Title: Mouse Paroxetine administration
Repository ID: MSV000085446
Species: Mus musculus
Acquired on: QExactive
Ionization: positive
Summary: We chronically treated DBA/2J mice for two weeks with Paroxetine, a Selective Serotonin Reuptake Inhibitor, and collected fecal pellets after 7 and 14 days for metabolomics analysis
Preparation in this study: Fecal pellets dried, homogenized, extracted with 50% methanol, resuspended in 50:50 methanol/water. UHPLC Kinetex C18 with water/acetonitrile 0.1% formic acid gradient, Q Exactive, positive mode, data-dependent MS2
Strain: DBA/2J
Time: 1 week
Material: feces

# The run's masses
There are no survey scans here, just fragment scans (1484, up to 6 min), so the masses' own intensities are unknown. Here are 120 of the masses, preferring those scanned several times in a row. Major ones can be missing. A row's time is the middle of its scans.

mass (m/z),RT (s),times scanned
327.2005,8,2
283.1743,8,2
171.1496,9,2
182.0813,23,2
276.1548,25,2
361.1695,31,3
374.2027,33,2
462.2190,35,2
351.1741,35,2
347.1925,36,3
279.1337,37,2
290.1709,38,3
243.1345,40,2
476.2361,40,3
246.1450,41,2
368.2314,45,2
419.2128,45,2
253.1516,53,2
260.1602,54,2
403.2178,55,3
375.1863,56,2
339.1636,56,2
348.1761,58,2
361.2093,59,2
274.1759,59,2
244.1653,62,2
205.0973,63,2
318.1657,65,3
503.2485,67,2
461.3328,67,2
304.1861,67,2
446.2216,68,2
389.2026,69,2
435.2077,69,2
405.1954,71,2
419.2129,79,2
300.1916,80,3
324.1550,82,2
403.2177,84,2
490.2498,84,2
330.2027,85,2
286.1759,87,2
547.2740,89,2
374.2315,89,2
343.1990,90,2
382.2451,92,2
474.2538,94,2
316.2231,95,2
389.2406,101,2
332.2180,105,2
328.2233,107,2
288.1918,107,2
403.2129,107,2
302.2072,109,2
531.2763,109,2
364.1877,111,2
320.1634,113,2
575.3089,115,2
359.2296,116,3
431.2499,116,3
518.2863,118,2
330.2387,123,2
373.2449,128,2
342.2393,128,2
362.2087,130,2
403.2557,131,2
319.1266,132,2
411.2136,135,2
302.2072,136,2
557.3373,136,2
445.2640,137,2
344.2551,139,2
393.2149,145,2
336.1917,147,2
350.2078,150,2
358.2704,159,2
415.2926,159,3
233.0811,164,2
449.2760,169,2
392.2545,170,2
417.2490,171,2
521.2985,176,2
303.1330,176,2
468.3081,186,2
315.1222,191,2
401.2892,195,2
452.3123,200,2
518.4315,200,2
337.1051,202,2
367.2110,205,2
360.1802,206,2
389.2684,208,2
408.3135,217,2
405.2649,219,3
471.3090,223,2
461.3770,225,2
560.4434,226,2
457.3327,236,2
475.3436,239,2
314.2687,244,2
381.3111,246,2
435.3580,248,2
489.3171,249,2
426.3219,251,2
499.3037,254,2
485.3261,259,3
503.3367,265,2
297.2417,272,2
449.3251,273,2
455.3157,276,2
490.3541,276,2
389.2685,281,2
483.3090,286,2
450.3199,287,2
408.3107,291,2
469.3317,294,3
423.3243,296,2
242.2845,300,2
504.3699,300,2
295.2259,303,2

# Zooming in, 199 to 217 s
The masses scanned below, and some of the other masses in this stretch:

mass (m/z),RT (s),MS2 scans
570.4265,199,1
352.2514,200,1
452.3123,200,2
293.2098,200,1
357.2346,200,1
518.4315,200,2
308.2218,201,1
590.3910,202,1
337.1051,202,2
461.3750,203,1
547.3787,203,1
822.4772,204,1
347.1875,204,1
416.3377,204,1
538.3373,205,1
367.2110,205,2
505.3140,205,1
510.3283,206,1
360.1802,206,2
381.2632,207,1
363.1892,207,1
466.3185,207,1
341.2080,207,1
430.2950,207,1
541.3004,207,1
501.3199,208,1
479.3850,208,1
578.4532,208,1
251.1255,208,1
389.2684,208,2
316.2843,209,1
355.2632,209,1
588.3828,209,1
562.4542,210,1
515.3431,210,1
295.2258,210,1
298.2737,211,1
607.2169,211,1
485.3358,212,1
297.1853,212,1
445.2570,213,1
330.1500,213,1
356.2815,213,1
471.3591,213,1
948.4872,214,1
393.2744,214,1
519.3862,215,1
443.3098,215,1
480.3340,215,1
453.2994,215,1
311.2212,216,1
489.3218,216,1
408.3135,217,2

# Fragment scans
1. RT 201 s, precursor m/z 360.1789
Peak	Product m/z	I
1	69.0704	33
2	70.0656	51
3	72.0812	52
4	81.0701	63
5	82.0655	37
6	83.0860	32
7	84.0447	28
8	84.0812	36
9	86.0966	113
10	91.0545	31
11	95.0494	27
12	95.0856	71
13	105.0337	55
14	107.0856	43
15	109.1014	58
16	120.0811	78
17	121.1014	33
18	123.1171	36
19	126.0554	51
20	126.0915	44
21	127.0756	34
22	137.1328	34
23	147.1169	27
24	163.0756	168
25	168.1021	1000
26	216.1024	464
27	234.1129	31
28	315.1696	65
The ion is C20H26NO5+. Estimated probability 0.92.
Annotated peaks:
  m/z 70.0656 C4H8N+
  m/z 72.0812 C4H10N+
  m/z 81.0701 C6H9+
  m/z 86.0966 C5H12N+
  m/z 95.0856 C7H11+
  m/z 105.0337 C7H5O+
  m/z 107.0856 C8H11+
  m/z 109.1014 C8H13+
  m/z 126.0554 C6H8NO2+
  m/z 126.0915 C7H12NO+
  m/z 163.0756 C10H11O2+
  m/z 168.1021 C9H14NO2+
  m/z 216.1024 C13H14NO2+

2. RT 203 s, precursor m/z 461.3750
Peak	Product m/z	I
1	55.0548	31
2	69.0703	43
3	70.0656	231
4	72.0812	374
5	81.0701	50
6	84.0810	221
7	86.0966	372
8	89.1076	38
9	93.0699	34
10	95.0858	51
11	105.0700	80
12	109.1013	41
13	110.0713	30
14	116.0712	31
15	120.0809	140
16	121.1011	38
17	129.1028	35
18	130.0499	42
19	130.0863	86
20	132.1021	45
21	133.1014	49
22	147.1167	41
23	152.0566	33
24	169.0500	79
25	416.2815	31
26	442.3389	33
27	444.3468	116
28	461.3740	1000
Ion formula probably C28H49N2O3+. Estimated probability 0.80.
Annotated peaks:
  m/z 55.0548 C4H7+
  m/z 69.0703 C5H9+
  m/z 70.0656 C4H8N+
  m/z 72.0812 C4H10N+
  m/z 81.0701 C6H9+
  m/z 84.0810 C5H10N+
  m/z 86.0966 C5H12N+
  m/z 89.1076 C4H13N2+
  m/z 93.0699 C7H9+
  m/z 95.0858 C7H11+
  m/z 105.0700 C8H9+
  m/z 109.1013 C8H13+
  m/z 116.0712 C5H10NO2+
  m/z 121.1011 C9H13+
  m/z 130.0499 C5H8NO3+
  m/z 130.0863 C6H12NO2+
  m/z 132.1021 C6H14NO2+
  m/z 133.1014 C10H13+
  m/z 147.1167 C11H15+
  m/z 444.3468 C28H46NO3+ (loss of NH3)
  m/z 461.3740 C28H49N2O3+ precursor

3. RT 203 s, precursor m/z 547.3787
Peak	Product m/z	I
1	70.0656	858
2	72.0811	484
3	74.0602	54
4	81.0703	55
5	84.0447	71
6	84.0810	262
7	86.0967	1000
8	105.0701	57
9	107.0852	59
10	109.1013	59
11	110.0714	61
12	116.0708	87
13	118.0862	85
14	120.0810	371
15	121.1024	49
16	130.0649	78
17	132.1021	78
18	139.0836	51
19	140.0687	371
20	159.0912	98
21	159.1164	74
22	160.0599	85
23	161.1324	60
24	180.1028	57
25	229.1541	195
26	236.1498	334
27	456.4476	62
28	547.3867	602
Small ions: 161.1324 C12H17+, 159.1164 C12H15+, 159.0912 C10H11N2+, 132.1021 C6H14NO2+, 130.0649 C9H8N+, 118.0862 C5H12NO2+, 116.0708 C5H10NO2+, 110.0714 C5H8N3+, 109.1013 C8H13+, 107.0852 C8H11+, 105.0701 C8H9+, 86.0967 C5H12N+, 84.0810 C5H10N+, 84.0447 C4H6NO+, 81.0703 C6H9+, 74.0602 C3H8NO+, 72.0811 C4H10N+, 70.0656 C4H8N+. No formula scored well. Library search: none.

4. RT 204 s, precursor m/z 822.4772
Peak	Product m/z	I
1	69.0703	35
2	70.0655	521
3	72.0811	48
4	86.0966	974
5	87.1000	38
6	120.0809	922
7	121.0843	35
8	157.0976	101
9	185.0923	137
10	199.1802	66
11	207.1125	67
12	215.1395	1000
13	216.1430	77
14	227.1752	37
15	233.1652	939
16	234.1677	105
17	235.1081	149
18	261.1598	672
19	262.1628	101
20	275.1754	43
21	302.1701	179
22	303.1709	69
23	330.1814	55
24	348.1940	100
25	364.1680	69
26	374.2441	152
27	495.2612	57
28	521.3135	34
C43H64N7O9+; most likely C43H63N7O9 as [M+H]+. No structure assigned. Estimated probability 0.92.
Annotated peaks:
  m/z 70.0655 C4H8N+
  m/z 72.0811 C4H10N+
  m/z 86.0966 C5H12N+
  m/z 157.0976 C7H13N2O2+
  m/z 185.0923 C8H13N2O3+
  m/z 199.1802 C11H23N2O+
  m/z 207.1125 C11H15N2O2+
  m/z 215.1395 C10H19N2O3+
  m/z 233.1652 C14H21N2O+
  m/z 235.1081 C12H15N2O3+
  m/z 261.1598 C15H21N2O2+
  m/z 275.1754 C16H23N2O2+
  m/z 330.1814 C18H24N3O3+
  m/z 348.1940 C19H22N7+
  m/z 374.2441 C21H32N3O3+

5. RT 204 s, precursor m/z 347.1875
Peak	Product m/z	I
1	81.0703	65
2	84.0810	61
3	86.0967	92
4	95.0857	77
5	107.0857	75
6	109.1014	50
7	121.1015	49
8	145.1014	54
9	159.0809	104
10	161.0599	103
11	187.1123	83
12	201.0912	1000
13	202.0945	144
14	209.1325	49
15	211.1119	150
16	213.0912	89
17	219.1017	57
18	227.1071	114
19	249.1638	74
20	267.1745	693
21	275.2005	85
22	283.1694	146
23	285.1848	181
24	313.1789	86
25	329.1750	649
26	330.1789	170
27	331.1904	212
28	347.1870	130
The ion is C20H27O5+. Estimated probability 1.00.
Annotated peaks:
  m/z 81.0703 C6H9+
  m/z 95.0857 C7H11+
  m/z 107.0857 C8H11+
  m/z 109.1014 C8H13+
  m/z 121.1015 C9H13+
  m/z 145.1014 C11H13+
  m/z 159.0809 C11H11O+
  m/z 161.0599 C10H9O2+
  m/z 187.1123 C13H15O+
  m/z 201.0912 C13H13O2+
  m/z 209.1325 C16H17+
  m/z 211.1119 C15H15O+
  m/z 213.0912 C14H13O2+
  m/z 219.1017 C13H15O3+
  m/z 227.1071 C15H15O2+
  m/z 249.1638 C19H21+
  m/z 267.1745 C19H23O+ (loss of CH4O4)
  m/z 275.2005 C18H27O2+ (loss of C2O3)
  m/z 283.1694 C19H23O2+ (loss of CH2O2 + H2O)
  m/z 285.1848 C19H25O2+ (loss of CH2O3)
  m/z 329.1750 C20H25O4+ (loss of H2O)
  m/z 347.1870 C20H27O5+ precursor

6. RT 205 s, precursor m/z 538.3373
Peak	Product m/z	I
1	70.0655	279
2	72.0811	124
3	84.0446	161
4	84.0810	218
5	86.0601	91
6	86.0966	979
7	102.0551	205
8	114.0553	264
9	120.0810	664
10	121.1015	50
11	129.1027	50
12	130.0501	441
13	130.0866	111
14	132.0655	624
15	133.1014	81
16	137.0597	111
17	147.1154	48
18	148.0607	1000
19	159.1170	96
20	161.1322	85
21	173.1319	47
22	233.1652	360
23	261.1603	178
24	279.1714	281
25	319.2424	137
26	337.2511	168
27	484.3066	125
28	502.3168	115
C29H48NO8+; most likely C29H47NO8 as [M+H]+. No structure assigned. A better scan would help confirm this. Estimated probability 0.82.
Annotated peaks:
  m/z 70.0655 C4H8N+
  m/z 72.0811 C4H10N+
  m/z 84.0446 C4H6NO+
  m/z 84.0810 C5H10N+
  m/z 86.0601 C4H8NO+
  m/z 86.0966 C5H12N+
  m/z 102.0551 C4H8NO2+
  m/z 114.0553 C5H8NO2+
  m/z 121.1015 C9H13+
  m/z 130.0501 C5H8NO3+
  m/z 130.0866 C6H12NO2+
  m/z 132.0655 C5H10NO3+
  m/z 133.1014 C10H13+
  m/z 137.0597 C8H9O2+
  m/z 148.0607 C5H10NO4+
  m/z 159.1170 C12H15+
  m/z 161.1322 C12H17+
  m/z 173.1319 C13H17+
  m/z 484.3066 C29H42NO5+ (loss of 3 H2O)
  m/z 502.3168 C29H44NO6+ (loss of 2 H2O)

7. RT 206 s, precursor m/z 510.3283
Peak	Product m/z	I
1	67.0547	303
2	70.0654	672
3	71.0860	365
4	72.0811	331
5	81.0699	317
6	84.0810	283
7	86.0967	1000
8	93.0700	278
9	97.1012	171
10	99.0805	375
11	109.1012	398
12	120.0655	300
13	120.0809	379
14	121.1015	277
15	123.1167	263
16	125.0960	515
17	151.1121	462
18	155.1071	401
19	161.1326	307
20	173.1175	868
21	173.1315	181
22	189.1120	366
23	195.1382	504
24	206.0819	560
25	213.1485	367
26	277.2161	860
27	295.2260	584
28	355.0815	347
The ion is C24H48NO10+. Estimated probability 0.90.
Annotated peaks:
  m/z 67.0547 C5H7+
  m/z 71.0860 C5H11+
  m/z 81.0699 C6H9+
  m/z 93.0700 C7H9+
  m/z 97.1012 C7H13+
  m/z 99.0805 C6H11O+
  m/z 109.1012 C8H13+
  m/z 121.1015 C9H13+
  m/z 123.1167 C9H15+
  m/z 125.0960 C8H13O+
  m/z 151.1121 C10H15O+
  m/z 155.1071 C9H15O2+
  m/z 161.1326 C12H17+
  m/z 173.1175 C9H17O3+
  m/z 189.1120 C9H17O4+
  m/z 195.1382 C12H19O2+
  m/z 206.0819 C11H12NO3+
  m/z 213.1485 C12H21O3+
  m/z 277.2161 C18H29O2+

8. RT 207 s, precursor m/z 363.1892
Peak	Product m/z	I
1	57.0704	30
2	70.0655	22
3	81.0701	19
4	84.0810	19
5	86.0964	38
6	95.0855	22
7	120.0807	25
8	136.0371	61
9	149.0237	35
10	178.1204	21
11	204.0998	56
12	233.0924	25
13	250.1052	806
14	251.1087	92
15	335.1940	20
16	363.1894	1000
C17H28N2NaO5+; most likely C17H28N2O5 as [M+Na]+. No structure assigned. Estimated probability 0.97.
Annotated peaks:
  m/z 86.0964 C5H12N+
  m/z 136.0371 C5H7NNaO2+
  m/z 149.0237 C8H5O3+
  m/z 204.0998 C10H15NNaO2+
  m/z 250.1052 C11H17NNaO4+
  m/z 363.1894 C17H28N2NaO5+ precursor

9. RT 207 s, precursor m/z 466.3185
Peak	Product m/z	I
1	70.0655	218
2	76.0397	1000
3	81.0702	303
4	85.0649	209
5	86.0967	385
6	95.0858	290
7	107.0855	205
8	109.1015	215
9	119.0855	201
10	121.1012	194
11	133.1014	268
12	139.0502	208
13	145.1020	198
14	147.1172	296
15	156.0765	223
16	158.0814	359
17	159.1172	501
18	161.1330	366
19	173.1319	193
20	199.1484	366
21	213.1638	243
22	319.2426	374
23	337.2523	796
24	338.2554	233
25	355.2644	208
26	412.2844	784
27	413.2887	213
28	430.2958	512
Tentatively glycohyocholic acid, CC(CCC(=O)NCC(=O)O)C1CCC2C3C(O)C(O)C4CC(O)CCC4(C)C3CCC12C (C26H43NO6, [M+H]+). Estimated probability 0.65. Class: Steroids and steroid derivatives.
Structure candidates for C26H43NO6 [M+H]+, most likely first:
  65% glycohyocholic acid, CC(CCC(=O)NCC(=O)O)C1CCC2C3C(O)C(O)C4CC(O)CCC4(C)C3CCC12C
  35% none of these
Annotated peaks:
  m/z 70.0655 C4H8N+
  m/z 76.0397 C2H6NO2+
  m/z 81.0702 C6H9+
  m/z 85.0649 C5H9O+
  m/z 86.0967 C5H12N+
  m/z 95.0858 C7H11+
  m/z 107.0855 C8H11+
  m/z 109.1015 C8H13+
  m/z 119.0855 C9H11+
  m/z 121.1012 C9H13+
  m/z 133.1014 C10H13+
  m/z 145.1020 C11H13+
  m/z 147.1172 C11H15+
  m/z 158.0814 C7H12NO3+
  m/z 159.1172 C12H15+
  m/z 161.1330 C12H17+
  m/z 173.1319 C13H17+
  m/z 199.1484 C15H19+
  m/z 213.1638 C16H21+
  m/z 319.2426 C24H31+
  m/z 337.2523 C24H33O+
  m/z 355.2644 C24H35O2+
  m/z 412.2844 C26H38NO3+ (loss of 3 H2O)
  m/z 430.2958 C26H40NO4+ (loss of 2 H2O)

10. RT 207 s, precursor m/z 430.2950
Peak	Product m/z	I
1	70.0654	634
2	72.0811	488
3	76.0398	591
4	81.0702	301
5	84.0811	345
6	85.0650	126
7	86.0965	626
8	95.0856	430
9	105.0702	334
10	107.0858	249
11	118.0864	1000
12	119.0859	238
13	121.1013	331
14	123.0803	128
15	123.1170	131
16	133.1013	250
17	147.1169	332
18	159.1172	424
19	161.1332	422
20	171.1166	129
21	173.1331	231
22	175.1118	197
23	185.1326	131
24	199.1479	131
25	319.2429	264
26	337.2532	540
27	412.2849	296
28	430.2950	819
The ion is C26H40NO4+. Estimated probability 0.99.
Annotated peaks:
  m/z 70.0654 C4H8N+
  m/z 72.0811 C4H10N+
  m/z 76.0398 C2H6NO2+
  m/z 81.0702 C6H9+
  m/z 84.0811 C5H10N+
  m/z 85.0650 C5H9O+
  m/z 86.0965 C5H12N+
  m/z 95.0856 C7H11+
  m/z 105.0702 C8H9+
  m/z 107.0858 C8H11+
  m/z 118.0864 C5H12NO2+
  m/z 119.0859 C9H11+
  m/z 121.1013 C9H13+
  m/z 123.0803 C8H11O+
  m/z 123.1170 C9H15+
  m/z 133.1013 C10H13+
  m/z 147.1169 C11H15+
  m/z 159.1172 C12H15+
  m/z 161.1332 C12H17+
  m/z 171.1166 C13H15+
  m/z 173.1331 C13H17+
  m/z 175.1118 C12H15O+
  m/z 185.1326 C14H17+
  m/z 199.1479 C15H19+
  m/z 319.2429 C24H31+
  m/z 337.2532 C24H33O+ (loss of C2H7NO3)
  m/z 412.2849 C26H38NO3+ (loss of H2O)
  m/z 430.2950 C26H40NO4+ precursor

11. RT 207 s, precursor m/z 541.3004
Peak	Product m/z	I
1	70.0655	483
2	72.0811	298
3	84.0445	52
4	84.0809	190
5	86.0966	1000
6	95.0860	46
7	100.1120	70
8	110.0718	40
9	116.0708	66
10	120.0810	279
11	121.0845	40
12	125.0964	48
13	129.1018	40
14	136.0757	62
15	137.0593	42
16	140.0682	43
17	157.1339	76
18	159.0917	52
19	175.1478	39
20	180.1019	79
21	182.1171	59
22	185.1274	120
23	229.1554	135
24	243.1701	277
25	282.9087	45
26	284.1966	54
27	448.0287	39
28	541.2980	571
Small ions: 159.0917 C10H11N2+, 157.1339 C8H17N2O+, 116.0708 C5H10NO2+, 100.1120 C6H14N+, 86.0966 C5H12N+, 84.0809 C5H10N+, 84.0445 C4H6NO+, 72.0811 C4H10N+, 70.0655 C4H8N+. No formula scored well. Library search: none.

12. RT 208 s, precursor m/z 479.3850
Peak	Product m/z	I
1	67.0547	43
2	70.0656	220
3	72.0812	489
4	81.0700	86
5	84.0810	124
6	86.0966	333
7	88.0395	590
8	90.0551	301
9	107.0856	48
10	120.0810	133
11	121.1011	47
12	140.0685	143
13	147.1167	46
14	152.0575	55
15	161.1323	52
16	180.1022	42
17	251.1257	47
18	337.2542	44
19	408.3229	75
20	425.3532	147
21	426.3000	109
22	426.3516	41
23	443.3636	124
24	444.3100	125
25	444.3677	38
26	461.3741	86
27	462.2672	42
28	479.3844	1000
[M+H]+ of C28H50N2O4; a weak lead is Putrescine-CA, CC(CCC(=O)NCCCCN)C1CCC2C3C(O)CC4CC(O)CCC4(C)C3CC(O)C12C or something close to it. Estimated probability 0.56.
Structure candidates for C28H50N2O4 [M+H]+, most likely first:
  16% Putrescine-CA, CC(CCC(=O)NCCCCN)C1CCC2C3C(O)CC4CC(O)CCC4(C)C3CC(O)C12C
  7% CC(CCC(=O)NCCN(C)C)C1CCC2C3C(O)CC4CC(O)CCC4(C)C3CC(O)C12C
  6% CC(CCC(=O)NCCCCN)C1CCC2C3C(O)C(O)C4CC(O)CCC4(C)C3CCC12C (in silico)
  71% none of these
Annotated peaks:
  m/z 67.0547 C5H7+
  m/z 70.0656 C4H8N+
  m/z 72.0812 C4H10N+
  m/z 81.0700 C6H9+
  m/z 84.0810 C5H10N+
  m/z 86.0966 C5H12N+
  m/z 88.0395 C3H6NO2+
  m/z 90.0551 C3H8NO2+
  m/z 107.0856 C8H11+
  m/z 121.1011 C9H13+
  m/z 147.1167 C11H15+
  m/z 161.1323 C12H17+
  m/z 180.1022 C10H14NO2+
  m/z 408.3229 C25H44O4+•
  m/z 425.3532 C28H45N2O+ (loss of 3 H2O)
  m/z 443.3636 C28H47N2O2+ (loss of 2 H2O)
  m/z 461.3741 C28H49N2O3+ (loss of H2O)
  m/z 479.3844 C28H51N2O4+ precursor

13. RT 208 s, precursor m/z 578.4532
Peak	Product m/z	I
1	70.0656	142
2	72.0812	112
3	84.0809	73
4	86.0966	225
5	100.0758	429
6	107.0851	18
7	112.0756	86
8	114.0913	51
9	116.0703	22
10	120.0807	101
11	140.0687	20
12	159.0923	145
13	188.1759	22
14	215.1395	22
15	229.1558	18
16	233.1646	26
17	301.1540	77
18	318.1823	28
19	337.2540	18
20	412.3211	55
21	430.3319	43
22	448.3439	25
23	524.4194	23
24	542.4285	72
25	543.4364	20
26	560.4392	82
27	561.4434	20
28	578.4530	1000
C33H60N3O5+; most likely C33H59N3O5 as [M+H]+. No structure assigned. Estimated probability 0.95. Class: Steroids and steroid derivatives.
Structure candidates for C33H59N3O5 [M+H]+, most likely first:
  12% CC(=O)NCCCCNCCCNC(=O)CCC(C)C1CCC2C3C(O)C(O)C4CC(O)CCC4(C)C3CCC12C
  9% N-acetyl-spermidine-CA, CC(=O)NCCCCNCCCNC(=O)CCC(C)C1CCC2C3C(O)CC4CC(O)CCC4(C)C3CC(O)C12C
  3% CC(=O)NCCCNCCCCNC(=O)CCC(C)C1CCC2C3C(O)CC4CC(O)CCC4(C)C3CC(O)C12C (in silico)
  76% none of these
Annotated peaks:
  m/z 70.0656 C4H8N+
  m/z 72.0812 C4H10N+
  m/z 84.0809 C5H10N+
  m/z 86.0966 C5H12N+
  m/z 100.0758 C5H10NO+
  m/z 107.0851 C8H11+
  m/z 112.0756 C6H10NO+
  m/z 114.0913 C6H12NO+
  m/z 116.0703 C5H10NO2+
  m/z 159.0923 C10H11N2+
  m/z 188.1759 C9H22N3O+
  m/z 215.1395 C10H19N2O3+
  m/z 229.1558 C11H21N2O3+
  m/z 233.1646 C14H21N2O+
  m/z 301.1540 C17H21N2O3+
  m/z 430.3319 C27H44NO3+
  m/z 448.3439 C27H46NO4+
  m/z 578.4530 C33H60N3O5+ precursor

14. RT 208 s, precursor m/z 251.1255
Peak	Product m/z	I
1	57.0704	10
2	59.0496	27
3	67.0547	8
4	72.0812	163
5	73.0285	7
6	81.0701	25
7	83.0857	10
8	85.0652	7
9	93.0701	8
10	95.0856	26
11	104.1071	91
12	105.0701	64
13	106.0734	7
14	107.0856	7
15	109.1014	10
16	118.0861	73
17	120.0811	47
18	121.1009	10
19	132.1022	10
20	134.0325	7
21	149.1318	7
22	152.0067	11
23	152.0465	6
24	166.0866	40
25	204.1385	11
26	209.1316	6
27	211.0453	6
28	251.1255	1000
Small ions: 132.1022 C6H14NO2+, 121.1009 C9H13+, 118.0861 C5H12NO2+, 109.1014 C8H13+, 104.1071 C5H14NO+, 95.0856 C7H11+, 83.0857 C6H11+, 81.0701 C6H9+, 72.0812 C4H10N+, 67.0547 C5H7+, 59.0496 C3H7O+, 57.0704 C4H9+. No formula scored well. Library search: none.

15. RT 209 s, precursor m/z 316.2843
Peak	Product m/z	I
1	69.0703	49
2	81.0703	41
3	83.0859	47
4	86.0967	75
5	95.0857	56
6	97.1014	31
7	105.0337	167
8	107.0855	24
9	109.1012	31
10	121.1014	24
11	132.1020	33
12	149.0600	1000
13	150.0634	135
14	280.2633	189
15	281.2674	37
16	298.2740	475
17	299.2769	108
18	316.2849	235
C18H38NO3+; most likely C18H37NO3 as [M+H]+. No structure assigned.

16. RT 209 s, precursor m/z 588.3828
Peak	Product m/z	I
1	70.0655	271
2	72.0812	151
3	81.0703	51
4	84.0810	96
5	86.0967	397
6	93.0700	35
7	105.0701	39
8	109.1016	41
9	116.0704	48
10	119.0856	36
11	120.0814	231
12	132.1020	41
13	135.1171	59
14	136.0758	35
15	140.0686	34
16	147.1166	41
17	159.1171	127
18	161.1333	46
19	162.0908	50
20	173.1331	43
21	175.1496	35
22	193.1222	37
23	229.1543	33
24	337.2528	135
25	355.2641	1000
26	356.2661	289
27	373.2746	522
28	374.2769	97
Small ions: 159.1171 C12H15+, 135.1171 C10H15+, 86.0967 C5H12N+, 84.0810 C5H10N+, 81.0703 C6H9+, 72.0812 C4H10N+, 70.0655 C4H8N+. No formula scored well. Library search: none.

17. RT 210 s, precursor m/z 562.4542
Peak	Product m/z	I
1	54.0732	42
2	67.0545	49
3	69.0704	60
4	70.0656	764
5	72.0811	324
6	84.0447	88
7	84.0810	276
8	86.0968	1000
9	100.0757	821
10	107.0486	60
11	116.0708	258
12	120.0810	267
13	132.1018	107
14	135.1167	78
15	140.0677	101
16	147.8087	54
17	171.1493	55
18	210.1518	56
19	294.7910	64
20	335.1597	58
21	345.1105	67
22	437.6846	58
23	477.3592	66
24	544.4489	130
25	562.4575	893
Small ions: 135.1167 C10H15+, 116.0708 C5H10NO2+, 100.0757 C5H10NO+, 86.0968 C5H12N+, 84.0810 C5H10N+, 84.0447 C4H6NO+, 72.0811 C4H10N+, 70.0656 C4H8N+, 69.0704 C5H9+. No formula scored well. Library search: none.

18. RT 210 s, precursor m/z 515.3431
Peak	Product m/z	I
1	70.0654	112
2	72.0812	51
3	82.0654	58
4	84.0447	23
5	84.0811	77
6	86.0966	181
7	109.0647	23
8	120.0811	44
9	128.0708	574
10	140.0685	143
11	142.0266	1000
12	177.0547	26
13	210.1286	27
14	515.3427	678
Small ions: 128.0708 C6H10NO2+, 86.0966 C5H12N+, 84.0811 C5H10N+, 82.0654 C5H8N+, 72.0812 C4H10N+, 70.0654 C4H8N+. No formula scored well. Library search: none.

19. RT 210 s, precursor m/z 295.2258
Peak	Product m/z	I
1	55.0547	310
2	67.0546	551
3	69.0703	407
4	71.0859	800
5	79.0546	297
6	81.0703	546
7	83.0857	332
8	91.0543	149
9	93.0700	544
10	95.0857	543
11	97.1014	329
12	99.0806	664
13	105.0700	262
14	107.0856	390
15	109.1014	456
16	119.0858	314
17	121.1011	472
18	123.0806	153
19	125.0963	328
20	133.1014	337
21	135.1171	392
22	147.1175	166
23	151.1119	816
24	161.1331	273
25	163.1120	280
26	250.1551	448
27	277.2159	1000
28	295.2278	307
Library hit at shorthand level: FA 18:3;O | C18H30O3 | [M+H]+.
Annotated peaks:
  m/z 55.0547 C4H7+
  m/z 67.0546 C5H7+
  m/z 69.0703 C5H9+
  m/z 71.0859 C5H11+
  m/z 79.0546 C6H7+
  m/z 81.0703 C6H9+
  m/z 83.0857 C6H11+
  m/z 91.0543 C7H7+
  m/z 93.0700 C7H9+
  m/z 95.0857 C7H11+
  m/z 97.1014 C7H13+
  m/z 99.0806 C6H11O+
  m/z 105.0700 C8H9+
  m/z 107.0856 C8H11+
  m/z 109.1014 C8H13+
  m/z 119.0858 C9H11+
  m/z 121.1011 C9H13+
  m/z 123.0806 C8H11O+
  m/z 125.0963 C8H13O+
  m/z 133.1014 C10H13+
  m/z 135.1171 C10H15+
  m/z 147.1175 C11H15+
  m/z 151.1119 C10H15O+
  m/z 161.1331 C12H17+
  m/z 163.1120 C11H15O+
  m/z 277.2159 C18H29O2+ (loss of H2O)
  m/z 295.2278 C18H31O3+ precursor

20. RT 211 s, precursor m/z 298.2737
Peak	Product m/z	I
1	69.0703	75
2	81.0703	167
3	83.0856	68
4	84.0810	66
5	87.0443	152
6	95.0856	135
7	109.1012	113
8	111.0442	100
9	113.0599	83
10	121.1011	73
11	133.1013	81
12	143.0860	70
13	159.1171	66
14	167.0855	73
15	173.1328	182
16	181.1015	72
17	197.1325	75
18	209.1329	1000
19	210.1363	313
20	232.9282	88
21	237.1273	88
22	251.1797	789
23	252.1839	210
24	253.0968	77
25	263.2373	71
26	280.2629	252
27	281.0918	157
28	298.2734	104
Ion formula probably C18H36NO2+. Much of the strong signal is not assigned to this ion.

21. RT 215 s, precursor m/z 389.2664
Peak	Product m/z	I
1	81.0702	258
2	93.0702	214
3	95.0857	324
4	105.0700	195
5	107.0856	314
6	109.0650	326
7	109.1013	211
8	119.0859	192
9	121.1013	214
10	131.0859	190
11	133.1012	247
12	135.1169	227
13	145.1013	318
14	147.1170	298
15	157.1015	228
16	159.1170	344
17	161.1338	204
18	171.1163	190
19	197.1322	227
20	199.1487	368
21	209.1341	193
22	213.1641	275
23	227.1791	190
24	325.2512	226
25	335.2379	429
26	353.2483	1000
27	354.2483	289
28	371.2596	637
Formula only (level 4): ion C24H37O4+; adduct uncertain.
Annotated peaks:
  m/z 81.0702 C6H9+
  m/z 93.0702 C7H9+
  m/z 95.0857 C7H11+
  m/z 105.0700 C8H9+
  m/z 107.0856 C8H11+
  m/z 109.0650 C7H9O+
  m/z 109.1013 C8H13+
  m/z 119.0859 C9H11+
  m/z 121.1013 C9H13+
  m/z 131.0859 C10H11+
  m/z 133.1012 C10H13+
  m/z 135.1169 C10H15+
  m/z 145.1013 C11H13+
  m/z 147.1170 C11H15+
  m/z 157.1015 C12H13+
  m/z 159.1170 C12H15+
  m/z 171.1163 C13H15+
  m/z 197.1322 C15H17+
  m/z 199.1487 C15H19+
  m/z 213.1641 C16H21+
  m/z 227.1791 C17H23+
  m/z 335.2379 C24H31O+ (loss of 3 H2O)
  m/z 353.2483 C24H33O2+ (loss of 2 H2O)
  m/z 371.2596 C24H35O3+ (loss of H2O)

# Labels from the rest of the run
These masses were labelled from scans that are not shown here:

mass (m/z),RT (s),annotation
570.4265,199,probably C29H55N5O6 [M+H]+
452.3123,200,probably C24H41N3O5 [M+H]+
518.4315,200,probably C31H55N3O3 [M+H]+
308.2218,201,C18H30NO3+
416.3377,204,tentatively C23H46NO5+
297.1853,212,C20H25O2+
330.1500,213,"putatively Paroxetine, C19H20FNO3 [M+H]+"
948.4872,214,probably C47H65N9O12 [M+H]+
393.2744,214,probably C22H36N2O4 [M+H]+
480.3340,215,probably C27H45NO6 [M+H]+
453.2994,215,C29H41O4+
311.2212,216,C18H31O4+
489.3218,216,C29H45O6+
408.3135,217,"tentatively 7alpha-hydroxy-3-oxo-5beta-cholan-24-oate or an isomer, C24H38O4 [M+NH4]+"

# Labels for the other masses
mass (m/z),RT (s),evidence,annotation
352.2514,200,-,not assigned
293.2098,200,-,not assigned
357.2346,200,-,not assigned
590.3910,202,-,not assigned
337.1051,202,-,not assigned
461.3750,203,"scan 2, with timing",probably [M+H-H2O]+ of the molecule that gives 479.3850 (tentatively Putrescine-CA or an isomer)
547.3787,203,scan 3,not assigned
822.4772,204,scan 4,probably C43H63N7O9 [M+H]+
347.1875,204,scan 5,C20H27O5+
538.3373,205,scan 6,probably C29H47NO8 [M+H]+
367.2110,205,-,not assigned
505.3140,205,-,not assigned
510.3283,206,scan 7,C24H48NO10+
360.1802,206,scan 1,C20H26NO5+
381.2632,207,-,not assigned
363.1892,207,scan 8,probably C17H28N2O5 [M+Na]+
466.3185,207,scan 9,"tentatively glycohyocholic acid, C26H43NO6 [M+H]+"
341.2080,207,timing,probably [M+H]+ of the molecule that gives 363.1892 (C17H28N2O5)
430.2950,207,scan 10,C26H40NO4+
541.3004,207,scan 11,not assigned
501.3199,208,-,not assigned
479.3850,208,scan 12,"tentatively Putrescine-CA or an isomer, C28H50N2O4 [M+H]+"
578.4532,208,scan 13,probably C33H59N3O5 [M+H]+
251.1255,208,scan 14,not assigned
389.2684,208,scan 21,C24H37O4+
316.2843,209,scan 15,probably C18H37NO3 [M+H]+
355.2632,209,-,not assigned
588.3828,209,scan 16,not assigned
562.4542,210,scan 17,not assigned
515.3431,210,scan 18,not assigned
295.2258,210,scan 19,"putatively FA 18:3;O, C18H30O3 [M+H]+"
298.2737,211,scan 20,tentatively C18H36NO2+ (the spectrum may be mixed)
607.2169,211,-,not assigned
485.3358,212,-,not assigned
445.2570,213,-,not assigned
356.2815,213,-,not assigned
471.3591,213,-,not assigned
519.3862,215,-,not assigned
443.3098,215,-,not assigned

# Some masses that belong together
- At 207 s, 2 masses probably come from one molecule, C17H28N2O5: 363.1892 [M+Na]+ and 341.2080 [M+H]+.
- At 208 s, 2 masses probably come from one molecule, tentatively Putrescine-CA or an isomer (C28H50N2O4): 479.3850 [M+H]+ and 461.3750 [M+H-H2O]+.